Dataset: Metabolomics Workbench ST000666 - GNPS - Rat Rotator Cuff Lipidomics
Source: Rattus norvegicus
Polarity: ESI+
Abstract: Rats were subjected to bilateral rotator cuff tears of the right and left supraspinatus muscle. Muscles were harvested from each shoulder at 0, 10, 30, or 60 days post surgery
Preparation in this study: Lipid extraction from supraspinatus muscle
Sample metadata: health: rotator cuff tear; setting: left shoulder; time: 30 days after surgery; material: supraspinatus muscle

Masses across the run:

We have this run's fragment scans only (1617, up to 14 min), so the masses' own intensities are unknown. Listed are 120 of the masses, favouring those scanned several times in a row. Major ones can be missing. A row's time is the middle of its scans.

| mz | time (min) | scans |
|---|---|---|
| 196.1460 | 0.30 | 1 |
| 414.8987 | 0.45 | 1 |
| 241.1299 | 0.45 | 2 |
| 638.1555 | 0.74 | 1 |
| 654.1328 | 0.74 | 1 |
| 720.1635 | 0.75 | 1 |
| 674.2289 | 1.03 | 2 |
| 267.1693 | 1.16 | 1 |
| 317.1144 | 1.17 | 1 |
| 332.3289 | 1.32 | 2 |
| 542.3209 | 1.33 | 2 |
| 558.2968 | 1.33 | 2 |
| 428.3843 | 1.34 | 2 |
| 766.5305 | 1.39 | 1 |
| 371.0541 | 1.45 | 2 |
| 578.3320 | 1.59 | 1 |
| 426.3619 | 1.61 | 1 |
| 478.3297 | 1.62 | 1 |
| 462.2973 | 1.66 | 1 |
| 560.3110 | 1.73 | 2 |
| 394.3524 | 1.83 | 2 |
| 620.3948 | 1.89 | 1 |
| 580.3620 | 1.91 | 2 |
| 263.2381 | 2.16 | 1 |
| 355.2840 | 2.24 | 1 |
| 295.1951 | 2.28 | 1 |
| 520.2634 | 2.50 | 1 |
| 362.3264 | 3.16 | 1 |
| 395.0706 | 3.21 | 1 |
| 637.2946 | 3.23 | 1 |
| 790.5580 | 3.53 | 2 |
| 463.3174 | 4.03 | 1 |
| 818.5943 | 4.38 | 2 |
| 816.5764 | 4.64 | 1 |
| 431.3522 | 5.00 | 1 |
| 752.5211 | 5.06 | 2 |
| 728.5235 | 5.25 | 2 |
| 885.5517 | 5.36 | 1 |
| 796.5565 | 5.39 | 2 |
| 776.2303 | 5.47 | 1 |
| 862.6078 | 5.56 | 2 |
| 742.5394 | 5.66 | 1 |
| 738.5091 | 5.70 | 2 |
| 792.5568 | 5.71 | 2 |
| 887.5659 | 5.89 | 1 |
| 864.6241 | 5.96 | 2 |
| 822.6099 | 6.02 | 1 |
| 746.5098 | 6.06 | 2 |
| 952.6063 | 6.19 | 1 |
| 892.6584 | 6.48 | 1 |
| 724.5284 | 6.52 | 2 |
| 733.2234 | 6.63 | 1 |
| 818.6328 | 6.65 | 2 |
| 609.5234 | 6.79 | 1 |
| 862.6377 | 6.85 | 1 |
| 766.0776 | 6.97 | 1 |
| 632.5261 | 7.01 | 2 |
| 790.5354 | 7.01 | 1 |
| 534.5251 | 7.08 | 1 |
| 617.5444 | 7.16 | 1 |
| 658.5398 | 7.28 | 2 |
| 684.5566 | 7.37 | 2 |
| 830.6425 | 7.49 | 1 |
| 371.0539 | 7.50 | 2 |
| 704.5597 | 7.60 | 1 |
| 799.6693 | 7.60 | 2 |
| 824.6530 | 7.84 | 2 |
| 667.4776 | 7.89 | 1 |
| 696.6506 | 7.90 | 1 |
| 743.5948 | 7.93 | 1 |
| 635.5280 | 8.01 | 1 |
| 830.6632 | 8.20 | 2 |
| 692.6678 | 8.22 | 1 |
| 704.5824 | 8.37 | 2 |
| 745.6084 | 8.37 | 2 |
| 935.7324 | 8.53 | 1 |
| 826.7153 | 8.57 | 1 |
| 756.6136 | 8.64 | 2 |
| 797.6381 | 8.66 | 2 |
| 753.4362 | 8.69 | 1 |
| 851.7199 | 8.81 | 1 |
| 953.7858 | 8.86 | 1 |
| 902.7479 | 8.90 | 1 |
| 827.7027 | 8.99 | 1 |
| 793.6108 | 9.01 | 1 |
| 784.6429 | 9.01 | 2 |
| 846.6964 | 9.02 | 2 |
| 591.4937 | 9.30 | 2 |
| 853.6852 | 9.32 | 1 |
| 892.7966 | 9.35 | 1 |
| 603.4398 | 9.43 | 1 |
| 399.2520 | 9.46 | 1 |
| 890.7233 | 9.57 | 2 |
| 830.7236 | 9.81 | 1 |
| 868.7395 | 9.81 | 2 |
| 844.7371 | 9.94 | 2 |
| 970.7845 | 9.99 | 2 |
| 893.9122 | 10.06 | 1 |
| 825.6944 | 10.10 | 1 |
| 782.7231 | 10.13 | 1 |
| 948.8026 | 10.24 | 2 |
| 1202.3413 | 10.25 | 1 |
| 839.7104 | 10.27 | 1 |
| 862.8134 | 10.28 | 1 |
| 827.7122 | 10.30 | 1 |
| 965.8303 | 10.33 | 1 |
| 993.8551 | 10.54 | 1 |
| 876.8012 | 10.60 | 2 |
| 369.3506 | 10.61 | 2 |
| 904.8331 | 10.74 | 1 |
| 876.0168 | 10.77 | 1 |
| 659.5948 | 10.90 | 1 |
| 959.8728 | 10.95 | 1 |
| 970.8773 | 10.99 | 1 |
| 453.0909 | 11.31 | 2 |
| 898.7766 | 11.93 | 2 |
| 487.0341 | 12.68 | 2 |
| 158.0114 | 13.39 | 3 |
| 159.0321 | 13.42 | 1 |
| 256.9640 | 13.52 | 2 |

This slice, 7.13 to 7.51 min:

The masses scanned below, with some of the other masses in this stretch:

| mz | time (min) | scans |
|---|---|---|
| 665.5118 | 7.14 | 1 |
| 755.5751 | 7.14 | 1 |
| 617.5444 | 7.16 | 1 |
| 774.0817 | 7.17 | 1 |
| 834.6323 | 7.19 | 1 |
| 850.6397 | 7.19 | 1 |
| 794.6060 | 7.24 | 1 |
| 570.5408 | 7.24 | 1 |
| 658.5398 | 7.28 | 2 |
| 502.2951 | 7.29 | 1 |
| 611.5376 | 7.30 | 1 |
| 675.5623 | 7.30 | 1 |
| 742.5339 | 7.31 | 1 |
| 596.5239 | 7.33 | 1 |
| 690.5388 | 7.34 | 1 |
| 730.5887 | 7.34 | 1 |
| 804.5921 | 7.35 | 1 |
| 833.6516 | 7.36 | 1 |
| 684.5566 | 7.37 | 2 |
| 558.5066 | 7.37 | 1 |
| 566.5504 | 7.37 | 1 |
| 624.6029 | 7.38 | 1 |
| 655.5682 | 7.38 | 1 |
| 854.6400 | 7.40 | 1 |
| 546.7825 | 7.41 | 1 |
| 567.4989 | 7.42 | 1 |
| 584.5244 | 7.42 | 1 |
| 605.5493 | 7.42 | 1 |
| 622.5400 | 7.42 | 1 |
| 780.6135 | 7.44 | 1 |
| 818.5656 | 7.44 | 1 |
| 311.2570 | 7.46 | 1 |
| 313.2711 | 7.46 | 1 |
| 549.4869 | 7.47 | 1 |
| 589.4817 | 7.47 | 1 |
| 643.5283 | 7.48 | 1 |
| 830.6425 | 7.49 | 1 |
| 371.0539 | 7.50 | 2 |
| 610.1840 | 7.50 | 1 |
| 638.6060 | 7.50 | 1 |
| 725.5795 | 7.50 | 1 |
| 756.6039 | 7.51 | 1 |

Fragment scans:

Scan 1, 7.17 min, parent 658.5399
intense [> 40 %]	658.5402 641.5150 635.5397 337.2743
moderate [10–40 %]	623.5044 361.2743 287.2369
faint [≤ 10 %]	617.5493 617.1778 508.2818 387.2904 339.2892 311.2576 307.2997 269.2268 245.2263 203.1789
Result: Level 3: DG 18:2_20:4 | C41H68O5 | [M+NH4]+.
Annotated peaks: 203.1789 C15H23+ | 269.2268 C20H29+ | 287.2369 C20H31O+ | 307.2997 C21H39O+ | 337.2743 C21H37O3+ | 361.2743 C23H37O3+ | 623.5044 C41H67O4+ (loss of H2O + NH3) | 641.5150 C41H69O5+ (loss of NH3) | 658.5402 precursor

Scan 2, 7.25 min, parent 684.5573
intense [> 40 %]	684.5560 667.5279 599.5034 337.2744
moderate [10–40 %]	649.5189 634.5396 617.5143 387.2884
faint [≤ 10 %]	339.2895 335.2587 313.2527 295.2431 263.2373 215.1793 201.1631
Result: diacylglycerol; DG 18:2_22:5; C43H70O5; [M+NH4]+.
Annotated peaks: 295.2431 C22H31+ | 313.2527 C22H33O+ | 337.2744 C21H37O3+ | 339.2895 C21H39O3+ | 387.2884 C25H39O3+ | 599.5034 C39H67O4+ (loss of C4H7NO) | 617.5143 C39H69O5+ (loss of C4H5N) | 634.5396 C39H72NO5+ (loss of C4H2) | 649.5189 C43H69O4+ (loss of H2O + NH3) | 667.5279 C43H71O5+ (loss of NH3) | 684.5560 precursor

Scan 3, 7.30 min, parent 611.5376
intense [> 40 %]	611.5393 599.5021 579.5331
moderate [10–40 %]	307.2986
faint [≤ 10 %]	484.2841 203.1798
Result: Reads as inorganic or metal-containing ion.

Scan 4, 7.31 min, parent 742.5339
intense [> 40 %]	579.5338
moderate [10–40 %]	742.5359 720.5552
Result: Tentative composition C39H78NNaO8P+. Class: Glycerophospholipids. A better scan would help confirm this.

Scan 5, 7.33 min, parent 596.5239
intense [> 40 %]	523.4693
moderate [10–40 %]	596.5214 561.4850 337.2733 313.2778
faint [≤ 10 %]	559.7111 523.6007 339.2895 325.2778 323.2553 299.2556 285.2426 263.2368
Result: Tentative composition C36H70NO5+.
Annotated peaks: 263.2368 C18H31O+ | 313.2778 C22H35N+• | 337.2733 C21H37O3+ | 523.4693 C33H63O4+ (loss of C3H7NO) | 561.4850 C36H65O4+ (loss of H2O + NH3) | 596.5214 precursor

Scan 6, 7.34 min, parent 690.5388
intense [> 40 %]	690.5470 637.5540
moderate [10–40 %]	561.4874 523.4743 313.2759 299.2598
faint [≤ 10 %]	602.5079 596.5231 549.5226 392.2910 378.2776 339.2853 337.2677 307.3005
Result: Tentative composition C38H77NO7P+. A better scan would help confirm this.

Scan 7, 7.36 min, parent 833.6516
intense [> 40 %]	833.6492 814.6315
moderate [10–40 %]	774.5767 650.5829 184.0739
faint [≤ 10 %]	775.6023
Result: Likely the lipid SM 42:3;O2 (C47H91N2O6P, [M+Na]+). A better scan would help confirm this.
Annotated peaks: 774.5767 C44H82NNaO6P+ (loss of C3H9N) | 833.6492 precursor

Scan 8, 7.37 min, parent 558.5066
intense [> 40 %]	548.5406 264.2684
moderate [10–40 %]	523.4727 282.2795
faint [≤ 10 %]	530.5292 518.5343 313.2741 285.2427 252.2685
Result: Tentative composition C33H68NO5+. A better scan would help confirm this.
Annotated peaks: 252.2685 C17H34N+ | 264.2684 C18H34N+ | 282.2795 C18H36NO+ | 285.2427 C17H33O3+ | 523.4727 C33H63O4+ (loss of H2O + NH3)

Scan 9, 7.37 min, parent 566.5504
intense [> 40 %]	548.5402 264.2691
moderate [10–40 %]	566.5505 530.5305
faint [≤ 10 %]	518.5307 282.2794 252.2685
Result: [M+H]+ of Cer 18:1;O2/18:0, C36H71NO3 (rule-based lipid annotation).
Annotated peaks: 252.2685 C17H34N+ | 264.2691 C18H34N+ | 282.2794 C18H36NO+ | 530.5305 C36H68NO+ (loss of 2 H2O) | 548.5402 C36H70NO2+ (loss of H2O) | 566.5505 precursor

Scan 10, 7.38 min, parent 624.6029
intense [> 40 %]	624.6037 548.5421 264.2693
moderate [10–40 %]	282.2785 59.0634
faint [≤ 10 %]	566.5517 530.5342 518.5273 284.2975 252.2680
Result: Reads as inorganic or metal-containing ion. A better scan would help confirm this.

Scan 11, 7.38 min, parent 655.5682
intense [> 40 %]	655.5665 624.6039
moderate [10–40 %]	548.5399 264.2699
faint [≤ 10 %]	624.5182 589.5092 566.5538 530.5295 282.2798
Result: Reads as inorganic or metal-containing ion.

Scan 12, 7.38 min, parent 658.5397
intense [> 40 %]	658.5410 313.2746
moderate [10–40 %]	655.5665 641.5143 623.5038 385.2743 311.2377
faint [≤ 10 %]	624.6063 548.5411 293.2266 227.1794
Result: [M+NH4]+ of DG 16:0_22:6, C41H68O5 (rule-based lipid annotation).
Annotated peaks: 293.2266 C22H29+ | 311.2377 C22H31O+ | 313.2746 C19H37O3+ | 385.2743 C25H37O3+ | 623.5038 C41H67O4+ (loss of H2O + NH3) | 641.5143 C41H69O5+ (loss of NH3) | 658.5410 precursor

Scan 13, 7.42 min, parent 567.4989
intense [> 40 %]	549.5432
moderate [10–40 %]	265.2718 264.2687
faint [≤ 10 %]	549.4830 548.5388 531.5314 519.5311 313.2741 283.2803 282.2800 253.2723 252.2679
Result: Composition C35H67O5+; not identified further. Much of the strong signal is not assigned to this ion.

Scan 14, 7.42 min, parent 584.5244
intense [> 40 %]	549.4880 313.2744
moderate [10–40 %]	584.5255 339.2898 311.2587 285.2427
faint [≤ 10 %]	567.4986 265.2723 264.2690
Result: Fragments are those of a diacylglycerol. Mass fits DG 32:1, C35H66O5, as [M+NH4]+.
Annotated peaks: 264.2690 C18H34N+ | 285.2427 C17H33O3+ | 311.2587 C19H35O3+ | 313.2744 C19H37O3+ | 339.2898 C21H39O3+ | 549.4880 C35H65O4+ (loss of H2O + NH3) | 567.4986 C35H67O5+ (loss of NH3) | 584.5255 precursor

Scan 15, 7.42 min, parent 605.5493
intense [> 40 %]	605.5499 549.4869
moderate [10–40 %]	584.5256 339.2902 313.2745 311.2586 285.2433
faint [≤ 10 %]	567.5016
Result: Neutral losses: C4H8 to 549.4869. Candidate ion formulas, none certain: C39H73O4+, score 0.87. If C39H73O4+: peaks explained: 549.4869 C35H65O4+, 339.2902 C21H39O3+, 313.2745 C19H37O3+, 311.2586 C19H35O3+, 285.2433 C17H33O3+. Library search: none.

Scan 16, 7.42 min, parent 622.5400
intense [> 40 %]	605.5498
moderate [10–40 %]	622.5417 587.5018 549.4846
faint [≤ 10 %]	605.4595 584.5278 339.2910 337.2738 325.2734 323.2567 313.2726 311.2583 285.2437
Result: Composition C38H72NO5+; not identified further. Much of the strong signal is not assigned to this ion.

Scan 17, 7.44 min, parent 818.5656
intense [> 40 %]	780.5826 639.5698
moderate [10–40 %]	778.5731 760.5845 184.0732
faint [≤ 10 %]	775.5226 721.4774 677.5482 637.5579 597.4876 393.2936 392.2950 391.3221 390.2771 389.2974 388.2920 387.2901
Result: Tentative composition C47H81NO8P+. A better scan would help confirm this.

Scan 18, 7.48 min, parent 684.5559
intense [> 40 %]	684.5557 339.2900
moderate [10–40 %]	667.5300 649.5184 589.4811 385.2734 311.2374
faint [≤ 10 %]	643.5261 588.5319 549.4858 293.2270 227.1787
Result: Fragments are those of a diacylglycerol. Mass fits DG 18:1_22:6, C43H70O5, as [M+NH4]+.
Annotated peaks: 293.2270 C22H29+ | 311.2374 C22H31O+ | 339.2900 C21H39O3+ | 385.2734 C25H37O3+ | 549.4858 C35H65O4+ | 589.4811 C37H65O5+ (loss of C6H9N) | 643.5261 C41H71O5+ (loss of C2H3N) | 649.5184 C43H69O4+ (loss of H2O + NH3) | 667.5300 C43H71O5+ (loss of NH3) | 684.5557 precursor

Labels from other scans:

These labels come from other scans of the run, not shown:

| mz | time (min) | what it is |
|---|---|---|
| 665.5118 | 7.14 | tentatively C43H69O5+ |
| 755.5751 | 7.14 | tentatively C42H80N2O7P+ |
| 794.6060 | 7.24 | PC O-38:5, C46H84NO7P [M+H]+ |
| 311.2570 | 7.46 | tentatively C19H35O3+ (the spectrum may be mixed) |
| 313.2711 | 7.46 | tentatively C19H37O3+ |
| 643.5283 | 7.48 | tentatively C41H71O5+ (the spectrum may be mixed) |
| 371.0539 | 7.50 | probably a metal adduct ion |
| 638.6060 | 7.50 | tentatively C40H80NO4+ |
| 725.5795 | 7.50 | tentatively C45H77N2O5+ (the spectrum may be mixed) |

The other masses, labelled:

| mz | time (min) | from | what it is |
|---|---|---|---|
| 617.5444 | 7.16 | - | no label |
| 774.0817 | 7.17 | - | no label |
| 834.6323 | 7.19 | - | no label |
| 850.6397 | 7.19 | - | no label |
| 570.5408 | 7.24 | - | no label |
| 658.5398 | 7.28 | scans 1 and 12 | DG 18:2_20:4, C41H68O5 [M+NH4]+ |
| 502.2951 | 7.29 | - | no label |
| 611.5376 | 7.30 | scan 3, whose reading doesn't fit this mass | no label |
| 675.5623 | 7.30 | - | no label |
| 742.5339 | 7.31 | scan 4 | tentatively C39H78NNaO8P+ |
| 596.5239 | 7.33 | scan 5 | tentatively C36H70NO5+ |
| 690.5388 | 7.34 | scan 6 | tentatively C38H77NO7P+ |
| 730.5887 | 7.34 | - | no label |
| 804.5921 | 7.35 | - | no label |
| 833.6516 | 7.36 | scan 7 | likely SM 42:3;O2, C47H91N2O6P [M+Na]+ |
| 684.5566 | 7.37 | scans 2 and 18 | DG 18:2_22:5, C43H70O5 [M+NH4]+ |
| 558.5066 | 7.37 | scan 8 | tentatively C33H68NO5+ |
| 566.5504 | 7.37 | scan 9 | Cer 18:1;O2/18:0, C36H71NO3 [M+H]+ |
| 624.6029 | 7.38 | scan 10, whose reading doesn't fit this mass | no label |
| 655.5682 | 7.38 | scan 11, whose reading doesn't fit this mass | no label |
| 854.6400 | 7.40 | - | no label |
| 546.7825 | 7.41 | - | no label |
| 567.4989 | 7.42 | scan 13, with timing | probably [M+H]+ of the molecule that gives 584.5244 (DG 32:1) |
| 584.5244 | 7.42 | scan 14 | DG 32:1, C35H66O5 [M+NH4]+ |
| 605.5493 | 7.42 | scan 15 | no label |
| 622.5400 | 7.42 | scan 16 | probably C38H72NO5+ (the spectrum may be mixed) |
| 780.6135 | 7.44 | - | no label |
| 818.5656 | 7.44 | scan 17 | tentatively C47H81NO8P+ |
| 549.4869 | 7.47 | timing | probably [M+H-H2O]+ of the molecule that gives 584.5244 (DG 32:1) |
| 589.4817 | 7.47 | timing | probably [M+Na]+ of the molecule that gives 584.5244 (DG 32:1) |
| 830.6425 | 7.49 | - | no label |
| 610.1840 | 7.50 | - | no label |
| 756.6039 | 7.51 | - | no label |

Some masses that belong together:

- At 7.42 min, 4 masses probably come from one molecule, DG 32:1 (C35H66O5): 584.5244 [M+NH4]+, 567.4989 [M+H]+, 589.4817 [M+Na]+ and 549.4869 [M+H-H2O]+.